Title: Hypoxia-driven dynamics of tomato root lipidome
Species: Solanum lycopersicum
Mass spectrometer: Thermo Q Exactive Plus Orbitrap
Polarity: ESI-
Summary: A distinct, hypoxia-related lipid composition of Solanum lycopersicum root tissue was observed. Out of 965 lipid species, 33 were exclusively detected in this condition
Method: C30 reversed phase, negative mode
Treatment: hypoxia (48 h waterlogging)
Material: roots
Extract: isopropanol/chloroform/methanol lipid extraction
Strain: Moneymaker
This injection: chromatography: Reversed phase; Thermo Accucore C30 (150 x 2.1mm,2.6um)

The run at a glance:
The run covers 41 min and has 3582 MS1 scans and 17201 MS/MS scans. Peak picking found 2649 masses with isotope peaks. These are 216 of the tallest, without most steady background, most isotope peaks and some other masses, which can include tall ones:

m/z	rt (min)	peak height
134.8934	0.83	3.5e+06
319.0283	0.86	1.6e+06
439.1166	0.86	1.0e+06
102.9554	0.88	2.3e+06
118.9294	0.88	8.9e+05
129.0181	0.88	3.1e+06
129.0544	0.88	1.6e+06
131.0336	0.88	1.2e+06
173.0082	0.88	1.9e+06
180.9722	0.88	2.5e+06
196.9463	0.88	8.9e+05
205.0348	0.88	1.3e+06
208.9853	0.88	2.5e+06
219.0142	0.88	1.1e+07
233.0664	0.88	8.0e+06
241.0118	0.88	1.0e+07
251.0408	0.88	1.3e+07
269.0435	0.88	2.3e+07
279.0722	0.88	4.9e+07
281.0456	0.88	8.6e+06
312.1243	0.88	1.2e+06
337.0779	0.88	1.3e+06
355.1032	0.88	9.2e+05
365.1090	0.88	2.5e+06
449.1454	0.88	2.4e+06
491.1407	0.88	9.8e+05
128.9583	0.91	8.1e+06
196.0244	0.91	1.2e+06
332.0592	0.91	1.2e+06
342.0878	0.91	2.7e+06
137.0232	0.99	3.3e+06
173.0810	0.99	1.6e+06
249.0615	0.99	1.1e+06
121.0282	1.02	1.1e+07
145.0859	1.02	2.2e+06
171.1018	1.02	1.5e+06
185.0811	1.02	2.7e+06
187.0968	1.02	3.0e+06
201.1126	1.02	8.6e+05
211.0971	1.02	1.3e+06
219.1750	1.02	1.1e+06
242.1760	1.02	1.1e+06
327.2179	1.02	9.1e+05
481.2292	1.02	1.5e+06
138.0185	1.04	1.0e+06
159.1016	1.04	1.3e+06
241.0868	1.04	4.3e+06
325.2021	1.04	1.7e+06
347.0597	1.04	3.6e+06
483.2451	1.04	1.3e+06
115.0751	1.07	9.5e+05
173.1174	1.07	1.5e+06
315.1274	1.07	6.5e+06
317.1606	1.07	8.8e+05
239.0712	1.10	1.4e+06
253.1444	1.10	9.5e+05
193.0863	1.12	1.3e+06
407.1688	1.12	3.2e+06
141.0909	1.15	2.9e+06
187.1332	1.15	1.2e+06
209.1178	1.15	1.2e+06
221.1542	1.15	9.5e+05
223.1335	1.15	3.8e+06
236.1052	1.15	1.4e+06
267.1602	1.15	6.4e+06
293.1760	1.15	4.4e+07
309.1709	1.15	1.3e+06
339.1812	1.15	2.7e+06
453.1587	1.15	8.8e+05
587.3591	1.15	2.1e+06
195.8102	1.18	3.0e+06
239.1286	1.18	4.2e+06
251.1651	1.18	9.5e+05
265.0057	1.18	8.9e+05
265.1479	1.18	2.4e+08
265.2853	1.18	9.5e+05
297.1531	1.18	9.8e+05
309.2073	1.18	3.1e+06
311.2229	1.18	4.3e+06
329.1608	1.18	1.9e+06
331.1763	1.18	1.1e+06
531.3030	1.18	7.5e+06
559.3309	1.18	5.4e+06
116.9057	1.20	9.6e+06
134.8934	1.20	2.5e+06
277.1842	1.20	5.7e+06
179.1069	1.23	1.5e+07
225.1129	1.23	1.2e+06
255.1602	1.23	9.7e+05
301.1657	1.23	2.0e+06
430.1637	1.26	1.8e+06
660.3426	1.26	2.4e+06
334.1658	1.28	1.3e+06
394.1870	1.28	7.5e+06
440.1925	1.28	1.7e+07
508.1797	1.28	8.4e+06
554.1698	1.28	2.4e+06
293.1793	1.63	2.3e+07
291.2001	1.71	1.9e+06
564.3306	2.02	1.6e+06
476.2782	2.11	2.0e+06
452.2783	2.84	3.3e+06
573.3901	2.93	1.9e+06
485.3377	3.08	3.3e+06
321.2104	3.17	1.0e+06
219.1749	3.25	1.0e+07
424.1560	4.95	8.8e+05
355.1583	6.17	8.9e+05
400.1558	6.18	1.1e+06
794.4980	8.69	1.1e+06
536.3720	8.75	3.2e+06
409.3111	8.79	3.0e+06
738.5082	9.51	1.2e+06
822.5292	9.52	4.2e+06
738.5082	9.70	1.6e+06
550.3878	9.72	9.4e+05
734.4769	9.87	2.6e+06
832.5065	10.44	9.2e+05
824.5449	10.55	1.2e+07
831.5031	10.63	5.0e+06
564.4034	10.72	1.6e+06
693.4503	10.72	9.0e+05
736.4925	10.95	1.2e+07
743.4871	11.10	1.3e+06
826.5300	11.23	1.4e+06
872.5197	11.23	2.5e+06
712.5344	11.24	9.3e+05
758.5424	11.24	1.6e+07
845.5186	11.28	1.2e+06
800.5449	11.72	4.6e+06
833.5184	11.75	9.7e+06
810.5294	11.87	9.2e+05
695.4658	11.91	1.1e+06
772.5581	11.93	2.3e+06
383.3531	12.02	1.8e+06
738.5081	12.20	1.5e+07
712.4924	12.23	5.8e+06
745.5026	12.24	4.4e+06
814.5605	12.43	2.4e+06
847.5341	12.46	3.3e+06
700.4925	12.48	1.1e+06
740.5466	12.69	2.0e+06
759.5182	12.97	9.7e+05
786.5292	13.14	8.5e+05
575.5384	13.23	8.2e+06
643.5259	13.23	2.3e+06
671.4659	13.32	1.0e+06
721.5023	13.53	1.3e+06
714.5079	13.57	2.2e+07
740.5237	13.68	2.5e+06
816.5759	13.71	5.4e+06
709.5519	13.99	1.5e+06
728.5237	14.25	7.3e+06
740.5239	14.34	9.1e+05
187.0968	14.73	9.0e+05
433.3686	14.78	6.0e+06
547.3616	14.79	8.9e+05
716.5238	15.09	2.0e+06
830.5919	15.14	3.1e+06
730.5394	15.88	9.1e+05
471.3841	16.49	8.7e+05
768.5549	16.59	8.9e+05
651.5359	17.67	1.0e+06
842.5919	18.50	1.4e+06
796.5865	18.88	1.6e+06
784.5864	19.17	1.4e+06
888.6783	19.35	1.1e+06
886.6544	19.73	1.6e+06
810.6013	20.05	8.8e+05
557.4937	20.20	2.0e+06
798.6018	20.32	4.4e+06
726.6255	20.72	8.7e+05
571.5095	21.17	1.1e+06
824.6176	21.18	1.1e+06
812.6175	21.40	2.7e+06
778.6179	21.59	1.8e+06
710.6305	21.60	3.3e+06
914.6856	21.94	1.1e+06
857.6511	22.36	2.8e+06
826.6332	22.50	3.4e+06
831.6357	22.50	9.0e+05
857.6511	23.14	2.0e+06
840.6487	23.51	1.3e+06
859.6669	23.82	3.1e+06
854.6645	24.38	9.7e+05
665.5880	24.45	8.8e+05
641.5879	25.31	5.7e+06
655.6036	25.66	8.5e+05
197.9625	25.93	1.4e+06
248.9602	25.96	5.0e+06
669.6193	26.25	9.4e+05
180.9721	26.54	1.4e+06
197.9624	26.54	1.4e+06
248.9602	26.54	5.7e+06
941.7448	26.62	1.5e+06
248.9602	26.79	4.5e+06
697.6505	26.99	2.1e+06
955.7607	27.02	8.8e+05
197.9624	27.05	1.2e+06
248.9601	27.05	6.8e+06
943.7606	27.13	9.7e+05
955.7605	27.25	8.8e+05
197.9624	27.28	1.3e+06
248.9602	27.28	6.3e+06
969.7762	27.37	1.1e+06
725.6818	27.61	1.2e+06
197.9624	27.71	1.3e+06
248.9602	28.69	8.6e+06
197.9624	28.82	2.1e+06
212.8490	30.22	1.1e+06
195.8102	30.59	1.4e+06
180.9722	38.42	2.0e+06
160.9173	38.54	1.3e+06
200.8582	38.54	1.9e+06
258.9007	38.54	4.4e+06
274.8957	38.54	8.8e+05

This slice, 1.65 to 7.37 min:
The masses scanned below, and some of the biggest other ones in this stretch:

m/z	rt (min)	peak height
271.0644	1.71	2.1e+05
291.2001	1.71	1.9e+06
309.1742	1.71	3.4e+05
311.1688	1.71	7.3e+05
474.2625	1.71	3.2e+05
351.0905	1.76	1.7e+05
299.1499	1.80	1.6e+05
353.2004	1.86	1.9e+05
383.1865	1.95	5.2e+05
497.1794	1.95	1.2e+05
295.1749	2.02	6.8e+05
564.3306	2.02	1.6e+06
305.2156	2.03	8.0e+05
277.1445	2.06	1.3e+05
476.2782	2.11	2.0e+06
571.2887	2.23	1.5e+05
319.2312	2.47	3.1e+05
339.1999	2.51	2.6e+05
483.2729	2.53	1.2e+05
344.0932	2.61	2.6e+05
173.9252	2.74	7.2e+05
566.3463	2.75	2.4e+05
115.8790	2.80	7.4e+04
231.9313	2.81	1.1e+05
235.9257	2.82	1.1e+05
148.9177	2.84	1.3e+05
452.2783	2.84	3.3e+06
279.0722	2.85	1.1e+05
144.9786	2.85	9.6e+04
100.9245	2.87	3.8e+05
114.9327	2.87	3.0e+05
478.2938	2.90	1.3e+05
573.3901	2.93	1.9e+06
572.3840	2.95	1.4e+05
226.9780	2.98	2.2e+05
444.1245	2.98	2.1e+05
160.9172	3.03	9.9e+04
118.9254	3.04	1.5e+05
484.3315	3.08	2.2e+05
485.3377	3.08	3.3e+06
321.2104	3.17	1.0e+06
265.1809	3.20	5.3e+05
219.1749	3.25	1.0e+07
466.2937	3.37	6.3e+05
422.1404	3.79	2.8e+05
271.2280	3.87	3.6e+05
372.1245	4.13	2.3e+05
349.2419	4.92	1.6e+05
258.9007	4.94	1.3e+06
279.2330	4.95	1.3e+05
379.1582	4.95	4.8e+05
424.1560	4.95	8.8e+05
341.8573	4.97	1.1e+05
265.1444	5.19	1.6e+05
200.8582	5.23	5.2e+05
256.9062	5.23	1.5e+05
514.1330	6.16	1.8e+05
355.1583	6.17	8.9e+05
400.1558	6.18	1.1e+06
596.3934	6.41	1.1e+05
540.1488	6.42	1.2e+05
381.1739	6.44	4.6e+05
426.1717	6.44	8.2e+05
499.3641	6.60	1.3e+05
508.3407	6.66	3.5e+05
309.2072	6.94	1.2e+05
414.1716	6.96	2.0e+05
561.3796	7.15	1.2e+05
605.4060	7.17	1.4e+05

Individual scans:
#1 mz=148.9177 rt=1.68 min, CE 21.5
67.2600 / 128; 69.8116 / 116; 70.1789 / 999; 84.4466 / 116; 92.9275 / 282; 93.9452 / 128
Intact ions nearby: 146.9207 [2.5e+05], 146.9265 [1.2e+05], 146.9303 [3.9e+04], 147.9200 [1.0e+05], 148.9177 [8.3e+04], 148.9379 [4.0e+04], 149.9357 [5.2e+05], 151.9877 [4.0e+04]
Likely inorganic or metal-containing ion. A better scan would help confirm this.

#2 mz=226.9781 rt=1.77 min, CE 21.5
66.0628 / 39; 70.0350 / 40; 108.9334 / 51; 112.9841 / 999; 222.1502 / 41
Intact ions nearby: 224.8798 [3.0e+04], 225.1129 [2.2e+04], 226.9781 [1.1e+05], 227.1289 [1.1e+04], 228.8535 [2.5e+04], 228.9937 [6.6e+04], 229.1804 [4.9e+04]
Likely inorganic or metal-containing ion.

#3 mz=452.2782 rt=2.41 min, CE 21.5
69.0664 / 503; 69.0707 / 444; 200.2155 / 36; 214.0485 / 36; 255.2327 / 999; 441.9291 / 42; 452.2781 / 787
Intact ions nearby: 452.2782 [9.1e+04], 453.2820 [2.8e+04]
Fragments are those of a lysophosphatidylethanolamine. Mass fits LPE 16:0, C21H44NO7P, as [M-H]-.
Annotated peaks: 452.2781 C21H43NO7P- (precursor); 255.2327 C16H31O2-; 69.0707 C5H9-

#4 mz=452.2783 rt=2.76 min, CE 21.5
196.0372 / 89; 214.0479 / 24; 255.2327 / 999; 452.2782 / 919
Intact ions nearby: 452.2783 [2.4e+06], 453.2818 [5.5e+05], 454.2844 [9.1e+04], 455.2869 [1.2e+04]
Likely the lipid LPE 16:0 (C21H44NO7P, [M-H]-).
Annotated peaks: 452.2782 C21H43NO7P- (precursor); 255.2327 C16H31O2-; 196.0372 C5H11NO5P-

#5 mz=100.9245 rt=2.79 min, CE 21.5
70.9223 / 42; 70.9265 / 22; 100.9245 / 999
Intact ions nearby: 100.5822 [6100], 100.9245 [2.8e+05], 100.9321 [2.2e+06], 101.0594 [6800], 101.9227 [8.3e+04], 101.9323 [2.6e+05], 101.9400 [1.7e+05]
Likely inorganic or metal-containing ion. A better scan would help confirm this. The spectrum may be mixed.

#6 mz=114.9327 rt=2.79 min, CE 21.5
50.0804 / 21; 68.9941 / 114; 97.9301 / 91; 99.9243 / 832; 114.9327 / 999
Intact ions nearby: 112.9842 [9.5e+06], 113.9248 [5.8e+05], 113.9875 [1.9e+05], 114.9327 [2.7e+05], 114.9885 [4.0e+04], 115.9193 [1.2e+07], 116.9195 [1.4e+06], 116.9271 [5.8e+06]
Likely inorganic or metal-containing ion. A better scan would help confirm this.

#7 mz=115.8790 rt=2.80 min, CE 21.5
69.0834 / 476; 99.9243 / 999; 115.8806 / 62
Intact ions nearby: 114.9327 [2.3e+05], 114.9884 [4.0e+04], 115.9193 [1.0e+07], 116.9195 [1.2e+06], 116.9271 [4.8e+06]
Likely inorganic or metal-containing ion. A better scan would help confirm this. The spectrum may be mixed.

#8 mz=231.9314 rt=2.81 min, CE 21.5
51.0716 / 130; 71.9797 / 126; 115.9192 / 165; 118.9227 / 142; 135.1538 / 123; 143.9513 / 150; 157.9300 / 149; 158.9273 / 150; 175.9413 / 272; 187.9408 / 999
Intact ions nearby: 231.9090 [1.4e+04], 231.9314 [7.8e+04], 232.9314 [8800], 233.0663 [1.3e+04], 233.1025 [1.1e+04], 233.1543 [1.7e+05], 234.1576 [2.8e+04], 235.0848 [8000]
Likely inorganic or metal-containing ion.

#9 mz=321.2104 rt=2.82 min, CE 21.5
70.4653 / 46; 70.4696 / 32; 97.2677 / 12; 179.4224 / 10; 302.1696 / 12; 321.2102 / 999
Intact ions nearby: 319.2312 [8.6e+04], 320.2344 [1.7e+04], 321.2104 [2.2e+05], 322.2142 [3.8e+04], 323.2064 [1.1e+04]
Ion formula probably C16H33O4S-. A better scan would help confirm this.

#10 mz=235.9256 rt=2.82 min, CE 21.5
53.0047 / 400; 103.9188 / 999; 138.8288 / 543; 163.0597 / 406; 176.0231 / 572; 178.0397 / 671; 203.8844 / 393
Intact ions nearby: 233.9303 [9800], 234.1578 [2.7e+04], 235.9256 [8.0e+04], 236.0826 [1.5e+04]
Likely inorganic or metal-containing ion. A better scan would help confirm this.

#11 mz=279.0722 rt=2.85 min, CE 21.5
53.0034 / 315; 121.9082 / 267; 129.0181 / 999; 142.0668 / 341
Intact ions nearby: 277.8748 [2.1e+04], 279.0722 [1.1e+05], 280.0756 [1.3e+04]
Ion formula probably C10H15O9-. A better scan would help confirm this.

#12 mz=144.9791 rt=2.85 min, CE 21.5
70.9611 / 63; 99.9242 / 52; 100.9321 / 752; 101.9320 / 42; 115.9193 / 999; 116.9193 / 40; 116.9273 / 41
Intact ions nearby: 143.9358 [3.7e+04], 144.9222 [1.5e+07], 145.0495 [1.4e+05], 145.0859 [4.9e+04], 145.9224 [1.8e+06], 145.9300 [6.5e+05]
Likely inorganic or metal-containing ion. The spectrum may be mixed.

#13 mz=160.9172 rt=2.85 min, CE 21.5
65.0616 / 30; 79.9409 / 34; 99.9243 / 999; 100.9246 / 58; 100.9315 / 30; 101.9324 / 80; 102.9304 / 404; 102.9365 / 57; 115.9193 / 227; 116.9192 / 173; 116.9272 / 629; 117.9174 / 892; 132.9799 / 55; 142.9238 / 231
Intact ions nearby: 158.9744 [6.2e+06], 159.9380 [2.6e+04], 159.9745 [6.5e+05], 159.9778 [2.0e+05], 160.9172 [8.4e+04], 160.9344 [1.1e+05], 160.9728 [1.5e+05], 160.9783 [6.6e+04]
Likely inorganic or metal-containing ion. The spectrum may be mixed.

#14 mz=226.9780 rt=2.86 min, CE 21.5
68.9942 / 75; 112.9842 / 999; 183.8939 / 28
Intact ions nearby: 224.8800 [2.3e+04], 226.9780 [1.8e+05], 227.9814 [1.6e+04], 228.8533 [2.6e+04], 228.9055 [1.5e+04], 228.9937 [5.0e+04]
Likely inorganic or metal-containing ion. A better scan would help confirm this.

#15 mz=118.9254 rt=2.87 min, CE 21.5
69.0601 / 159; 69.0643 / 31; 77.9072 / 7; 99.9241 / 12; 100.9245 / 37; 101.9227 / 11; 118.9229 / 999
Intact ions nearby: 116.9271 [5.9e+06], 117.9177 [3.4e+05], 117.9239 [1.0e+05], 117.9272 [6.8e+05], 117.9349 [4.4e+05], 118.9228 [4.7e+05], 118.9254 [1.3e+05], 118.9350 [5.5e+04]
Likely inorganic or metal-containing ion. A better scan would help confirm this.

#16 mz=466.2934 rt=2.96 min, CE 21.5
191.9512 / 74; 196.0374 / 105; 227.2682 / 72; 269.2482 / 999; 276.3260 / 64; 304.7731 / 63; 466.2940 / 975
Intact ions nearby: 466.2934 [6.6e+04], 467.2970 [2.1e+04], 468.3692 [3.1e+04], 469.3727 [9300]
Fragments are those of a lysophosphatidylethanolamine. Mass fits LPE 17:0, C22H46NO7P, as [M-H]-.
Annotated peaks: 466.2940 C22H45NO7P- (precursor); 269.2482 C17H33O2-; 196.0374 C5H11NO5P-

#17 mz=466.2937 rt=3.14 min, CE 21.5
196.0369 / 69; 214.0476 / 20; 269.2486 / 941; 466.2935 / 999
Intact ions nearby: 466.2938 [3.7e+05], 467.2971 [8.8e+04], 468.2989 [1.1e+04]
LPE 17:0, C22H46NO7P, [M-H]-; lysophosphatidylethanolamine by its class-specific fragments.
Annotated peaks: 466.2935 C22H45NO7P- (precursor); 269.2486 C17H33O2-; 196.0369 C5H11NO5P-

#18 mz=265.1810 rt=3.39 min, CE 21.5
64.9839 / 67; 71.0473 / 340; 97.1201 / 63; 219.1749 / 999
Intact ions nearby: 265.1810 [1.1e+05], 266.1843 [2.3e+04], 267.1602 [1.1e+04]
Composition C16H25O3-; not identified further.
Annotated peaks: 219.1749 C15H23O- loss of CH2O2

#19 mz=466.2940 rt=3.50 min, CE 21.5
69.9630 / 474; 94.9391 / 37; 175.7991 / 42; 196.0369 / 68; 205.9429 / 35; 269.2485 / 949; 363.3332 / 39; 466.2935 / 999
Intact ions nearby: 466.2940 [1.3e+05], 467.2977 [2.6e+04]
Level 3: LPE 17:0 | C22H46NO7P | [M-H]-.
Annotated peaks: 466.2935 C22H45NO7P- (precursor); 269.2485 C17H33O2-; 196.0369 C5H11NO5P-

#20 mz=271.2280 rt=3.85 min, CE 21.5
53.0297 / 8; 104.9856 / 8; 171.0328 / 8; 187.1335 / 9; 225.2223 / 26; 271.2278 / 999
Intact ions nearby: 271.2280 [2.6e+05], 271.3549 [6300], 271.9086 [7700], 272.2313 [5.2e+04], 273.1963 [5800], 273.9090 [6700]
Composition C16H31O3-; not identified further. Likely class: Fatty Acyls.
Annotated peaks: 271.2278 C16H31O3- (precursor); 225.2223 C15H29O- loss of CH2O2; 187.1335 C10H19O3- loss of C6H12

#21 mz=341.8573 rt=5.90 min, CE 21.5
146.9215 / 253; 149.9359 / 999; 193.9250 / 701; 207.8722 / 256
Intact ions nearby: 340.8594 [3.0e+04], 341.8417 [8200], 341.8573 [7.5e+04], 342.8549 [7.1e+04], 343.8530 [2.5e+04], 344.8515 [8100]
Likely inorganic or metal-containing ion.

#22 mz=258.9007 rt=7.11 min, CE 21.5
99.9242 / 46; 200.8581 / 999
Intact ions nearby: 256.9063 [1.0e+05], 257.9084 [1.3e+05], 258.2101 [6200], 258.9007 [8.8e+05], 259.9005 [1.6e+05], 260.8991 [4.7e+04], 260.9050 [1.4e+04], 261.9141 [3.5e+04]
Likely inorganic or metal-containing ion.

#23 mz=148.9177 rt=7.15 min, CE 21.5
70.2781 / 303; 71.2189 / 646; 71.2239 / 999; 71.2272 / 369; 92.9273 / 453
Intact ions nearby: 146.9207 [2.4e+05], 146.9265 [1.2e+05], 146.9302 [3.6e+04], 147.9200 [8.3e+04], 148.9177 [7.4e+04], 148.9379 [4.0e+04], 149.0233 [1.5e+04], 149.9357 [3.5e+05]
Likely inorganic or metal-containing ion. A better scan would help confirm this.

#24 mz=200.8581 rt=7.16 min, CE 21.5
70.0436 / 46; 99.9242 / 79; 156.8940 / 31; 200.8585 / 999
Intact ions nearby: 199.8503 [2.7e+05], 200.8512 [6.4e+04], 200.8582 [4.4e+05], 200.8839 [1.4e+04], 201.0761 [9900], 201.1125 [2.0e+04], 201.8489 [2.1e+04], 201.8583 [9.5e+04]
Likely inorganic or metal-containing ion. A better scan would help confirm this.

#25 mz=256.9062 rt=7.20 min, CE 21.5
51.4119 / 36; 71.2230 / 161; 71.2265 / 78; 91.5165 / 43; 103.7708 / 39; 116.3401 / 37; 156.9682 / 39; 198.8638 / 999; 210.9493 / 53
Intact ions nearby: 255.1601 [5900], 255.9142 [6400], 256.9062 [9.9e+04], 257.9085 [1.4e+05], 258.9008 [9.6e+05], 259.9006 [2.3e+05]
Likely inorganic or metal-containing ion. A better scan would help confirm this.

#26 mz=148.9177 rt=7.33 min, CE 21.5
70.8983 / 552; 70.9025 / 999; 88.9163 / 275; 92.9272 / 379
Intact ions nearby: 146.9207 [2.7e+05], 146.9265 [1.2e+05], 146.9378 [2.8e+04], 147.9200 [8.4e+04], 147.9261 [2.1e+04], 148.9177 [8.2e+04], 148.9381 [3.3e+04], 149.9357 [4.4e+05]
Likely inorganic or metal-containing ion.

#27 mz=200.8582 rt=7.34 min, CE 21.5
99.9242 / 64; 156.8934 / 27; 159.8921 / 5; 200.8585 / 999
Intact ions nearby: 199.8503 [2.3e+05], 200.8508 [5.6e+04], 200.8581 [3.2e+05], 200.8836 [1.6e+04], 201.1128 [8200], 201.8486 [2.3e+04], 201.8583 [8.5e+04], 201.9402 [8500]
Likely inorganic or metal-containing ion. A better scan would help confirm this.

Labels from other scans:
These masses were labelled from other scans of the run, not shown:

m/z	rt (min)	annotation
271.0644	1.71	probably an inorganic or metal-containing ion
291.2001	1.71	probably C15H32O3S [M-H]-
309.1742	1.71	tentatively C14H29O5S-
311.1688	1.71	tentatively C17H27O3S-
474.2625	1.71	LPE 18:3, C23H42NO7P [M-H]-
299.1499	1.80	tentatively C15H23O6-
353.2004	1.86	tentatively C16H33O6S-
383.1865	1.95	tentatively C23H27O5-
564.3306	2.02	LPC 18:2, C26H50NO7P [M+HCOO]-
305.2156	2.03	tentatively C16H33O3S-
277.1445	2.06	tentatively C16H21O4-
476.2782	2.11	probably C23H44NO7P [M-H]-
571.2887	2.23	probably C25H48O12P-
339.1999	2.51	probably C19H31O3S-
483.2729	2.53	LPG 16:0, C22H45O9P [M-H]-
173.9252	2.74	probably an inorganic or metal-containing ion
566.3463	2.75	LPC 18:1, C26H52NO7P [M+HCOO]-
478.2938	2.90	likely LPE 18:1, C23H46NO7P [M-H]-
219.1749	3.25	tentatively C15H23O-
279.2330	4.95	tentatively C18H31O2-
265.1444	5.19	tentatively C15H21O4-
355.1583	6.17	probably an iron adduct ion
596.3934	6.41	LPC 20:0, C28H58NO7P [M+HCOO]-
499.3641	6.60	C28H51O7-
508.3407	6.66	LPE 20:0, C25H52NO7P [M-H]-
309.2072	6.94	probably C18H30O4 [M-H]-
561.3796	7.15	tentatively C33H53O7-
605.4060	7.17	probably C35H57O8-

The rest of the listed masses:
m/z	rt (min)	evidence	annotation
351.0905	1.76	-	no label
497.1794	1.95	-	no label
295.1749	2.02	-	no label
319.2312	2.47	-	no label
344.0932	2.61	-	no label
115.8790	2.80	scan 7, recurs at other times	probably an inorganic or metal-containing ion (perhaps background, or a peak's tail)
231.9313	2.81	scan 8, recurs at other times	probably an inorganic or metal-containing ion (perhaps background, or a peak's tail)
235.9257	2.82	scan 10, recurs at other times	probably an inorganic or metal-containing ion (perhaps background, or a peak's tail)
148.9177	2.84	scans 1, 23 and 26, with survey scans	probably an isotope peak of 146.9207
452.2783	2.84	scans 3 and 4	LPE 16:0, C21H44NO7P [M-H]-
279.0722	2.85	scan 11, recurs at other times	tentatively C10H15O9- (perhaps background, or a peak's tail)
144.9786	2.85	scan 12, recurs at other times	probably an inorganic or metal-containing ion (perhaps background, or a peak's tail)
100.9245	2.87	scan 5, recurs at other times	probably an inorganic or metal-containing ion (perhaps background, or a peak's tail)
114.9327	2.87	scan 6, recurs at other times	probably an inorganic or metal-containing ion (perhaps background, or a peak's tail)
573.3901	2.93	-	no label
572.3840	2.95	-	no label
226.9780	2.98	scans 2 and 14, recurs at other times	probably an inorganic or metal-containing ion (perhaps background, or a peak's tail)
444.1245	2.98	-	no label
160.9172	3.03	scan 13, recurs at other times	probably an inorganic or metal-containing ion (perhaps background, or a peak's tail)
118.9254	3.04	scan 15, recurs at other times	probably an inorganic or metal-containing ion (perhaps background, or a peak's tail)
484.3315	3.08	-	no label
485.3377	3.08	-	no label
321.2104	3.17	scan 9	tentatively C16H33O4S-
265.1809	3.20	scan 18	C16H25O3-
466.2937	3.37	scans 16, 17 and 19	LPE 17:0, C22H46NO7P [M-H]-
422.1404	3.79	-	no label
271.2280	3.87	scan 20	C16H31O3-
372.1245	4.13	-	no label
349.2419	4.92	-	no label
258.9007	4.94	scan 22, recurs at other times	probably an inorganic or metal-containing ion (perhaps background, or a peak's tail)
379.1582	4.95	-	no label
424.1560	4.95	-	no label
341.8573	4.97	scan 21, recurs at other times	probably an inorganic or metal-containing ion (perhaps background, or a peak's tail)
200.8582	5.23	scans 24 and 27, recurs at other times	probably an inorganic or metal-containing ion (perhaps background, or a peak's tail)
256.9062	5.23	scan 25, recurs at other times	probably an inorganic or metal-containing ion (perhaps background, or a peak's tail)
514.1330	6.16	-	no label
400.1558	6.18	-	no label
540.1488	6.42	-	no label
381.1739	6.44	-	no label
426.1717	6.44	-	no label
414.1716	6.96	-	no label